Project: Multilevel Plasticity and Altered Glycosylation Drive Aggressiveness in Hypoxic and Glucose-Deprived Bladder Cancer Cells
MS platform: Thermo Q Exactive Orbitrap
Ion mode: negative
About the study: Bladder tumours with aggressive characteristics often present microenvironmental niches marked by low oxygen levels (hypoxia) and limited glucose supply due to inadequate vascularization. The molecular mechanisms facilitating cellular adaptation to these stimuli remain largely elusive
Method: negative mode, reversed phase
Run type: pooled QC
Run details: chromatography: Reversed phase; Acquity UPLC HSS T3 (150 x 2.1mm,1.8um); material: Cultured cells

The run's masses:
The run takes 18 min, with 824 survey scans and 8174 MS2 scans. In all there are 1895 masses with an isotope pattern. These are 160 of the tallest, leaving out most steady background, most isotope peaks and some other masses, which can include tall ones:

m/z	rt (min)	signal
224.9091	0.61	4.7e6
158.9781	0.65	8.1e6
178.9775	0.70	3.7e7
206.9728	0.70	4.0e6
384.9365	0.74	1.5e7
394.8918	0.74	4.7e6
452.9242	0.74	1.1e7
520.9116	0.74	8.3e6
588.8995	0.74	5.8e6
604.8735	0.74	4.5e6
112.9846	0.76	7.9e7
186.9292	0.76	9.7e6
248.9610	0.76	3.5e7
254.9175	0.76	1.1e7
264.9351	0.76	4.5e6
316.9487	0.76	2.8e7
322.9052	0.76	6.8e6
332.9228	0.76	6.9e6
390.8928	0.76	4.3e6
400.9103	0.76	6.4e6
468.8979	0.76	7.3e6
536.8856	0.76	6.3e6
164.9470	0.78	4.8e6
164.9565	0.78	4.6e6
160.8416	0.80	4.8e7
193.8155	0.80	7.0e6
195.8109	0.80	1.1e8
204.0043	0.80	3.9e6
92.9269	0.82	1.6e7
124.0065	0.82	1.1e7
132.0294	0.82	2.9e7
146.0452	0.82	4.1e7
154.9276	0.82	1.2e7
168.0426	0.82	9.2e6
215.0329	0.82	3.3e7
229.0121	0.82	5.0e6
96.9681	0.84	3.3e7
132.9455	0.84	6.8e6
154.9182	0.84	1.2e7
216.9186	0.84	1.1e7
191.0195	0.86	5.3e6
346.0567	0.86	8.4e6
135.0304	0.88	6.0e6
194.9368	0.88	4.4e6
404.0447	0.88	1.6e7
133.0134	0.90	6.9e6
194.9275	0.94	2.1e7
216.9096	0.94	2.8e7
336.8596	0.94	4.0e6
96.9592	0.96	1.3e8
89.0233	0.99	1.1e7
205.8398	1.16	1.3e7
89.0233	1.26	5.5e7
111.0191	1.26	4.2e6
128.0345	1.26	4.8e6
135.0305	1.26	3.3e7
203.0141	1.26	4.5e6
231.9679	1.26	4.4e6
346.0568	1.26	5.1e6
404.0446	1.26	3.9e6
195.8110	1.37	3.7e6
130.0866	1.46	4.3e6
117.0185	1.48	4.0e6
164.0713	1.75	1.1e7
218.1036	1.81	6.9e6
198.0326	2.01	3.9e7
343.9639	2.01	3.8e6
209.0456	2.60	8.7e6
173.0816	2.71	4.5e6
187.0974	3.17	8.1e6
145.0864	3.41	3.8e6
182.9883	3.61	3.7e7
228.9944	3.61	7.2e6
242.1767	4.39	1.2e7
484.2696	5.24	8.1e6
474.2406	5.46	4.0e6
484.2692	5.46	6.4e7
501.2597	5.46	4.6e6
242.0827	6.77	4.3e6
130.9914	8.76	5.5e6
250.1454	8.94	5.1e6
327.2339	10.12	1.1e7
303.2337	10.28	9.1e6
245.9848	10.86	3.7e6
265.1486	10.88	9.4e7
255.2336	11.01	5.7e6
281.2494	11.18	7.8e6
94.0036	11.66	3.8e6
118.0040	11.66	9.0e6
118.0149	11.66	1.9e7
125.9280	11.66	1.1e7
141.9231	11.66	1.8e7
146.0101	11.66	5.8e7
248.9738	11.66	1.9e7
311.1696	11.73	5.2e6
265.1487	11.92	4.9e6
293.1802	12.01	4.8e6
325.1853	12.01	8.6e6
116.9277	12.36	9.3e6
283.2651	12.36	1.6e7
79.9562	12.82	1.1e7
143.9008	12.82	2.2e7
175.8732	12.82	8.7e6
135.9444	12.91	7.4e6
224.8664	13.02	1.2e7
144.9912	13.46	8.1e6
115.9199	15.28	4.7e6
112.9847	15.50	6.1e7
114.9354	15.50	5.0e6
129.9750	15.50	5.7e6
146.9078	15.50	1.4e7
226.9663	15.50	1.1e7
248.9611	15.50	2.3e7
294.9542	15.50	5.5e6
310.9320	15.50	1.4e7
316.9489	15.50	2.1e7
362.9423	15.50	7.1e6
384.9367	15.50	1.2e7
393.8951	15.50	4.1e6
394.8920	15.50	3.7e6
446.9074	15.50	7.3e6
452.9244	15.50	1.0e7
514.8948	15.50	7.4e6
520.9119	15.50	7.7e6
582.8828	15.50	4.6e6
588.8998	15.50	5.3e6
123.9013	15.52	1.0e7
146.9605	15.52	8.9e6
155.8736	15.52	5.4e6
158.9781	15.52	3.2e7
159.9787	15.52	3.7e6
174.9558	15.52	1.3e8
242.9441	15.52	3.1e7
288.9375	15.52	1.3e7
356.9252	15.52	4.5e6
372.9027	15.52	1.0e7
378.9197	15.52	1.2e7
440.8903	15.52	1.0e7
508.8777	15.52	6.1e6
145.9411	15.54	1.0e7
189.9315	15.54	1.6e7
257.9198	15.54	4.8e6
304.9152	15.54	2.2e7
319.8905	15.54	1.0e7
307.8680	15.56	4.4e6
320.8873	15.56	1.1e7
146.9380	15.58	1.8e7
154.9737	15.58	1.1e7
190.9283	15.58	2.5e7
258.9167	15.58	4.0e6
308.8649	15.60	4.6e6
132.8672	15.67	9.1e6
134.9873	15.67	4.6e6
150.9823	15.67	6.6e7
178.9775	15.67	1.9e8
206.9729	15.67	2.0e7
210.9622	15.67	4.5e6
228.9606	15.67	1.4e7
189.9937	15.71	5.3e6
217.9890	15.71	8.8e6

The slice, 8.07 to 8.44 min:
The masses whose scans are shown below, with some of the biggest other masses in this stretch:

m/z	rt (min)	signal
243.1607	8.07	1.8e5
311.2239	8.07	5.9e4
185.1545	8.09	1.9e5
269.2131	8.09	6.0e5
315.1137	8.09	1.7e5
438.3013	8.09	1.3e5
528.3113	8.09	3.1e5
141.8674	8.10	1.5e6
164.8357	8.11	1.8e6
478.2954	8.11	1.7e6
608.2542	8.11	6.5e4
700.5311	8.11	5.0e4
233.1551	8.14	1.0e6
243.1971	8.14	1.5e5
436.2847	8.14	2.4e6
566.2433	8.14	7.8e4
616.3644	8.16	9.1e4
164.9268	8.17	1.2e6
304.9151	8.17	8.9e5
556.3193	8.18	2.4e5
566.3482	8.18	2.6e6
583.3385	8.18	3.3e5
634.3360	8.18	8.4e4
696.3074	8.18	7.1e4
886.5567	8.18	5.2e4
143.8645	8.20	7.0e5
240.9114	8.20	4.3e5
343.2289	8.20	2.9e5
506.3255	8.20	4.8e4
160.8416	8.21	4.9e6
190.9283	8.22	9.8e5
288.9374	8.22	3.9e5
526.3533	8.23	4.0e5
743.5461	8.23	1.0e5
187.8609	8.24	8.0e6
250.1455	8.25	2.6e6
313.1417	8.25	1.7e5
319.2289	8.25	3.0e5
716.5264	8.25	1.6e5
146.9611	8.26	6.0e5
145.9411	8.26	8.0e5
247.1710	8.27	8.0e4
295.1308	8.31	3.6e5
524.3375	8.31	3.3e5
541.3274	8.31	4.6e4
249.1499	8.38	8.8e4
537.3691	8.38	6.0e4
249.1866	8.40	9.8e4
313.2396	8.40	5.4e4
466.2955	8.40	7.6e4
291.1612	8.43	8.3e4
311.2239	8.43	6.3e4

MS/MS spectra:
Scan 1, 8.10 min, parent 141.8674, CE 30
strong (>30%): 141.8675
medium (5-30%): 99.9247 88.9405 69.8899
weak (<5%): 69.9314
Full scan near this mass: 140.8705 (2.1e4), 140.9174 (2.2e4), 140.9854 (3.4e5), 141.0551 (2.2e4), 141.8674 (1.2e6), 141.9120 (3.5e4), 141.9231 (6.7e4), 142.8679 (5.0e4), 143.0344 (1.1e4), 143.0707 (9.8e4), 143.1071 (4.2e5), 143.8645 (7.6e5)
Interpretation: Likely inorganic or metal-containing ion. (p = 0.65)

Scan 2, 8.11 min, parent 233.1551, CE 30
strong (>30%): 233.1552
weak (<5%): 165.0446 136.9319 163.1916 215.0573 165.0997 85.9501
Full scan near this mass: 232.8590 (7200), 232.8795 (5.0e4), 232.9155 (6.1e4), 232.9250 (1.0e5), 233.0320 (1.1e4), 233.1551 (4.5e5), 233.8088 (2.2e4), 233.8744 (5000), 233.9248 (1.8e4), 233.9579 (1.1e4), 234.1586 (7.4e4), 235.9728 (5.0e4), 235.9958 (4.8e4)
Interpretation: Best ion formula, uncertain: C15H21O2-. This scan alone may not settle the call.

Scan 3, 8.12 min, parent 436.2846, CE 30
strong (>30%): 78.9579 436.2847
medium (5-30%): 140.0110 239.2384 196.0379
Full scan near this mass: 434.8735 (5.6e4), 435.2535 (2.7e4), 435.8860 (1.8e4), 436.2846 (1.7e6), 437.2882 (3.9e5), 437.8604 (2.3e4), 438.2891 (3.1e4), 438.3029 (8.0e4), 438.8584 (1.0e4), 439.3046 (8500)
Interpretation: The ion is C21H43NO6P-. This scan alone may not settle the call.

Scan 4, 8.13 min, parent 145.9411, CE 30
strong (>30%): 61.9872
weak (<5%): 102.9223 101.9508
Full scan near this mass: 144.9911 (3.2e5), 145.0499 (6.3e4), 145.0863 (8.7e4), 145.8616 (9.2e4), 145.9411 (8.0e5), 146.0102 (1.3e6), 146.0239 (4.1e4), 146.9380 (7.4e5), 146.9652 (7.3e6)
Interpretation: Likely inorganic or metal-containing ion. (p = 0.80) The spectrum may be mixed.

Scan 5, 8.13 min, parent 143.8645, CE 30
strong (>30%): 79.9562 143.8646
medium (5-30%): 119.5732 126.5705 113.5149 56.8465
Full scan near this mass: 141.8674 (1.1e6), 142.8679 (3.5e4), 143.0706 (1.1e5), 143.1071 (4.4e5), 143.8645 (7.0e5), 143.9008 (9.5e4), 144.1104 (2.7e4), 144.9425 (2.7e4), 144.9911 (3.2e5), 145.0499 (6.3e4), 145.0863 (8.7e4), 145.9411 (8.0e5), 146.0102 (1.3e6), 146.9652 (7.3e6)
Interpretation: Likely inorganic or metal-containing ion. This scan alone may not settle the call. (p = 0.78)

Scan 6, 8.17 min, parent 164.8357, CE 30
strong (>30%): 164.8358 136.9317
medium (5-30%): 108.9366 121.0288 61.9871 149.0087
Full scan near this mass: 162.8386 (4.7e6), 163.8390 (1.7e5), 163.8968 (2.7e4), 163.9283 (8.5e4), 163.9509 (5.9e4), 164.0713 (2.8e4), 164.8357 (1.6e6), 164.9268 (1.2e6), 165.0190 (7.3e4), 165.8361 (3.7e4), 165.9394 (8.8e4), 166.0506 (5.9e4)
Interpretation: Likely inorganic or metal-containing ion. (p = 0.80)

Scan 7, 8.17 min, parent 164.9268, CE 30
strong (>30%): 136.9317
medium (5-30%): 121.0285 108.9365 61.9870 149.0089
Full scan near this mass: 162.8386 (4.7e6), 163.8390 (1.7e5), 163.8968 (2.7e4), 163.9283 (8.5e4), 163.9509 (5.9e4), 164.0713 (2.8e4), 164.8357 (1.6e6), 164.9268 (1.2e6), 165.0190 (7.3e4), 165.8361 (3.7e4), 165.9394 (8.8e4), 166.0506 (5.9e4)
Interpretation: Likely inorganic or metal-containing ion. (p = 0.80) The spectrum may be mixed.

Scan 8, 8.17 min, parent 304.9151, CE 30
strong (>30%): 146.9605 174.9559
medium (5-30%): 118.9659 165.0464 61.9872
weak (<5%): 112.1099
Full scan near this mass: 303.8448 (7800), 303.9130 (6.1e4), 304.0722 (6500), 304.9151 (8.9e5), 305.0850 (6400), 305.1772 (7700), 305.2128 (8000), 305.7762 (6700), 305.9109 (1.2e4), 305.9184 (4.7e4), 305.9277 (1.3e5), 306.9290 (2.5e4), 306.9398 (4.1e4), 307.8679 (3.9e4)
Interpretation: Likely inorganic or metal-containing ion. (p = 0.80)

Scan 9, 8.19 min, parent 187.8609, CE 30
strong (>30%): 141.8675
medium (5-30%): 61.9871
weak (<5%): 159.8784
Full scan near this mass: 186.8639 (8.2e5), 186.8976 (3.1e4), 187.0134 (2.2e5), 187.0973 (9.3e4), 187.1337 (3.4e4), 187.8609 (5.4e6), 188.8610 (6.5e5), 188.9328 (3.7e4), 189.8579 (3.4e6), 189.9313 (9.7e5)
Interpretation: Likely inorganic or metal-containing ion. (p = 0.80)

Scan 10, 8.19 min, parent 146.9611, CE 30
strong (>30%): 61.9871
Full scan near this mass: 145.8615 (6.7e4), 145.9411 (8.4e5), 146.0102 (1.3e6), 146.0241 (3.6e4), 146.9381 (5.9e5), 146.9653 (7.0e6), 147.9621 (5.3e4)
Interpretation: Likely inorganic or metal-containing ion. (p = 0.80) The spectrum may be mixed.

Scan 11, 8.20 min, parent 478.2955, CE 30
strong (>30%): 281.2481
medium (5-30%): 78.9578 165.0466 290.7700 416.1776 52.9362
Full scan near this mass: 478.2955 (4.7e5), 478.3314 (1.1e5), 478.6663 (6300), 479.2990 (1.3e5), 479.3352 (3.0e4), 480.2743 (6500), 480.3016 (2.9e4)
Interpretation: The ion is C23H45NO7P-. This scan alone may not settle the call.

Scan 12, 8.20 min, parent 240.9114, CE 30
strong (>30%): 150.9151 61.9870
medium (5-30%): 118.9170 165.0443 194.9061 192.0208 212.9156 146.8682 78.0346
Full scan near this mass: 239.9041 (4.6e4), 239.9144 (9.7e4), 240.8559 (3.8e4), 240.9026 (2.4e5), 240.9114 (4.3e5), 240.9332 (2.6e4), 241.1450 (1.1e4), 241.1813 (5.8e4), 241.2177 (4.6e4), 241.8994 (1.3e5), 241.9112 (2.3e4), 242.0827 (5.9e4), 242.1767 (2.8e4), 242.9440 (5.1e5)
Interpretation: Likely inorganic or metal-containing ion. (p = 0.80) The spectrum may be mixed.

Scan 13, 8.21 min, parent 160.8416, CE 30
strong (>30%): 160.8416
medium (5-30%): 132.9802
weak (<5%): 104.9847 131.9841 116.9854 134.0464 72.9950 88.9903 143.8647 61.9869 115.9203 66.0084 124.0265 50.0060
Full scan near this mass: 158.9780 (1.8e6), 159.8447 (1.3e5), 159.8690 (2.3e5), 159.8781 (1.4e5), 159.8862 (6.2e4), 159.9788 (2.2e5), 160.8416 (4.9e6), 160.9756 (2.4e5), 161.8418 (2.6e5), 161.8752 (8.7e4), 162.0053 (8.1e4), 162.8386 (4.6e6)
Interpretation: Likely inorganic or metal-containing ion. (p = 0.80)

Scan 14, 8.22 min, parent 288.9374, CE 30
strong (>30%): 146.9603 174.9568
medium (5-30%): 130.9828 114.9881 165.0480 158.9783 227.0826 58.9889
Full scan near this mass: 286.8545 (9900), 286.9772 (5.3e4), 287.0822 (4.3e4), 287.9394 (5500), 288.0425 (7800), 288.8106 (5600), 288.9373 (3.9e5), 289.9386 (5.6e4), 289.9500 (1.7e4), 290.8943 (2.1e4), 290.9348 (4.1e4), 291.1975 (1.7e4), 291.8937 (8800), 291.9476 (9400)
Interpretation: Likely inorganic or metal-containing ion. (p = 0.80)

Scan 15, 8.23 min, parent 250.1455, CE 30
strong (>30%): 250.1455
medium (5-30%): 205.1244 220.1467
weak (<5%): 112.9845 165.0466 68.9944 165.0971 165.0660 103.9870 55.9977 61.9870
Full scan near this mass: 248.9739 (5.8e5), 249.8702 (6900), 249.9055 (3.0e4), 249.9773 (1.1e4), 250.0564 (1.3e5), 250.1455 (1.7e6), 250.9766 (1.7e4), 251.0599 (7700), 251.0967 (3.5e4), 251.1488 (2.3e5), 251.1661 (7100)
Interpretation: Neutral losses: CH3NO to 205.1244. Best ion formula, uncertain: C14H20NO3-.

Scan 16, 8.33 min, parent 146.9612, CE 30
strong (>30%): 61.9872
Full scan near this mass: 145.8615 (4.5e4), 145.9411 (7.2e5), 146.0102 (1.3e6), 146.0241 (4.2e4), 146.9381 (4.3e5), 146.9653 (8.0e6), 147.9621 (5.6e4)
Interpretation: Likely inorganic or metal-containing ion. (p = 0.80) The spectrum may be mixed.

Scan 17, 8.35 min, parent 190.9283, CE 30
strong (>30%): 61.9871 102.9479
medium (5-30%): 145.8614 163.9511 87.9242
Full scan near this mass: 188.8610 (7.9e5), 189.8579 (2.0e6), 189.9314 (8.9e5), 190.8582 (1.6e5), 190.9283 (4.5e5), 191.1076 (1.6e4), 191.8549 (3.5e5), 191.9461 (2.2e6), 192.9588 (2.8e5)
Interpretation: Likely inorganic or metal-containing ion. (p = 0.80)

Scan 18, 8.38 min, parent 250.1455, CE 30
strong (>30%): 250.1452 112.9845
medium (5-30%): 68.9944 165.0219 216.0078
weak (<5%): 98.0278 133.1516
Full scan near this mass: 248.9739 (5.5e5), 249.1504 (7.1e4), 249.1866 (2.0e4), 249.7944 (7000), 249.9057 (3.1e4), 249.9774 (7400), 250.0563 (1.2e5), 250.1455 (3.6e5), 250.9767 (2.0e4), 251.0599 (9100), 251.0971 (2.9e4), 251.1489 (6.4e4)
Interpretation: Best ion formula, uncertain: C14H20NO3-. This scan alone may not settle the call.

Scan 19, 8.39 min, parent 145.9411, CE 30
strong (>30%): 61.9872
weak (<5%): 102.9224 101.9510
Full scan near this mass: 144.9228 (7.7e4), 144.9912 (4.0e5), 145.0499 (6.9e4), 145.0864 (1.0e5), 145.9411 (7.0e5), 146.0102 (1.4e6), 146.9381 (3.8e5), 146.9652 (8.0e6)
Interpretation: Likely inorganic or metal-containing ion. (p = 0.80) The spectrum may be mixed.

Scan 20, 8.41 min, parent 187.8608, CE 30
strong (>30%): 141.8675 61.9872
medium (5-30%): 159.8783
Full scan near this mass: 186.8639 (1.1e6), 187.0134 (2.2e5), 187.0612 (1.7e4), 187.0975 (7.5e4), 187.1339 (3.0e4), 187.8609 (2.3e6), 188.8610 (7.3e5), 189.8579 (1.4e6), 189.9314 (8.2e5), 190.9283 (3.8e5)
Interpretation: Likely inorganic or metal-containing ion. (p = 0.80)

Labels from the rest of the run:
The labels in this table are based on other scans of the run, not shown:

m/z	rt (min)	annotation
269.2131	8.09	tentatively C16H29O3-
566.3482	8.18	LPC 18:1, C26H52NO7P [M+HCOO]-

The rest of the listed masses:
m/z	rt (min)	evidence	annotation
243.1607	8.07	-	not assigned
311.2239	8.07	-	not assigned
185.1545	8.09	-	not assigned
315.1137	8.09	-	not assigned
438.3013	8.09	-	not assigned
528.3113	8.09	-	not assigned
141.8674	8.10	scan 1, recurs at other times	probably an inorganic or metal-containing ion (perhaps background, or a peak's tail)
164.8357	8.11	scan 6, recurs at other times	probably an inorganic or metal-containing ion (perhaps background, or a peak's tail)
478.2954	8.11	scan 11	probably C23H45NO7P-
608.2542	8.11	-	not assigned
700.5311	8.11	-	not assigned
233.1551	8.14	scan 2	tentatively C15H21O2-
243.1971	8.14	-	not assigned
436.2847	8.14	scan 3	probably C21H43NO6P-
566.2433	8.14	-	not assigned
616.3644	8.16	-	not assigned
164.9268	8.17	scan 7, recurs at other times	probably an inorganic or metal-containing ion (perhaps background, or a peak's tail)
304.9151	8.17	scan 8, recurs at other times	probably an inorganic or metal-containing ion (perhaps background, or a peak's tail)
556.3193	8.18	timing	probably [M+Cl]- of the molecule that gives 566.3482 (LPC 18:1)
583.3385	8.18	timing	probably [M+NO3]- of the molecule that gives 566.3482 (LPC 18:1)
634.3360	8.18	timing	probably [M+HCOO+HCOONa]- of the molecule that gives 566.3482 (LPC 18:1)
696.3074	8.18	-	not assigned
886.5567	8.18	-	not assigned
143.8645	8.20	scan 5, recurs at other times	probably an inorganic or metal-containing ion (perhaps background, or a peak's tail)
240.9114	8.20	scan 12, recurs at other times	probably an inorganic or metal-containing ion (perhaps background, or a peak's tail)
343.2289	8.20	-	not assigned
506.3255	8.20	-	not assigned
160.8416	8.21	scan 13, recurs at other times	probably an inorganic or metal-containing ion (perhaps background, or a peak's tail)
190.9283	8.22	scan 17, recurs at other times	probably an inorganic or metal-containing ion (perhaps background, or a peak's tail)
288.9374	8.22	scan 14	probably an inorganic or metal-containing ion
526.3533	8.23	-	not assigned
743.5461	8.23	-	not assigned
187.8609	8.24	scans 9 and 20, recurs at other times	probably an inorganic or metal-containing ion (perhaps background, or a peak's tail)
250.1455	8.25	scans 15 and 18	tentatively C14H20NO3-
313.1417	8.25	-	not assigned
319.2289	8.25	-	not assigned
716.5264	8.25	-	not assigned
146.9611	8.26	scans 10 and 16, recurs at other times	probably an inorganic or metal-containing ion (perhaps background, or a peak's tail)
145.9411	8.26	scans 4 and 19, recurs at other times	probably an inorganic or metal-containing ion (perhaps background, or a peak's tail)
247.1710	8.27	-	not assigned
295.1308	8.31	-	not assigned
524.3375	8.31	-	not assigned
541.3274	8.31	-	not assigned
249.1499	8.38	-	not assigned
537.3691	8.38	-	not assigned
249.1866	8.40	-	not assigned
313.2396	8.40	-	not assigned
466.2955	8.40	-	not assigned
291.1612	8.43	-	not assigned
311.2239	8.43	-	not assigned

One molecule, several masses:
- At 8.18 min, 4 masses probably come from one molecule, LPC 18:1 (C26H52NO7P): 566.3482 [M+HCOO]-, 556.3193 [M+Cl]-, 583.3385 [M+NO3]- and 634.3360 [M+HCOO+HCOONa]-.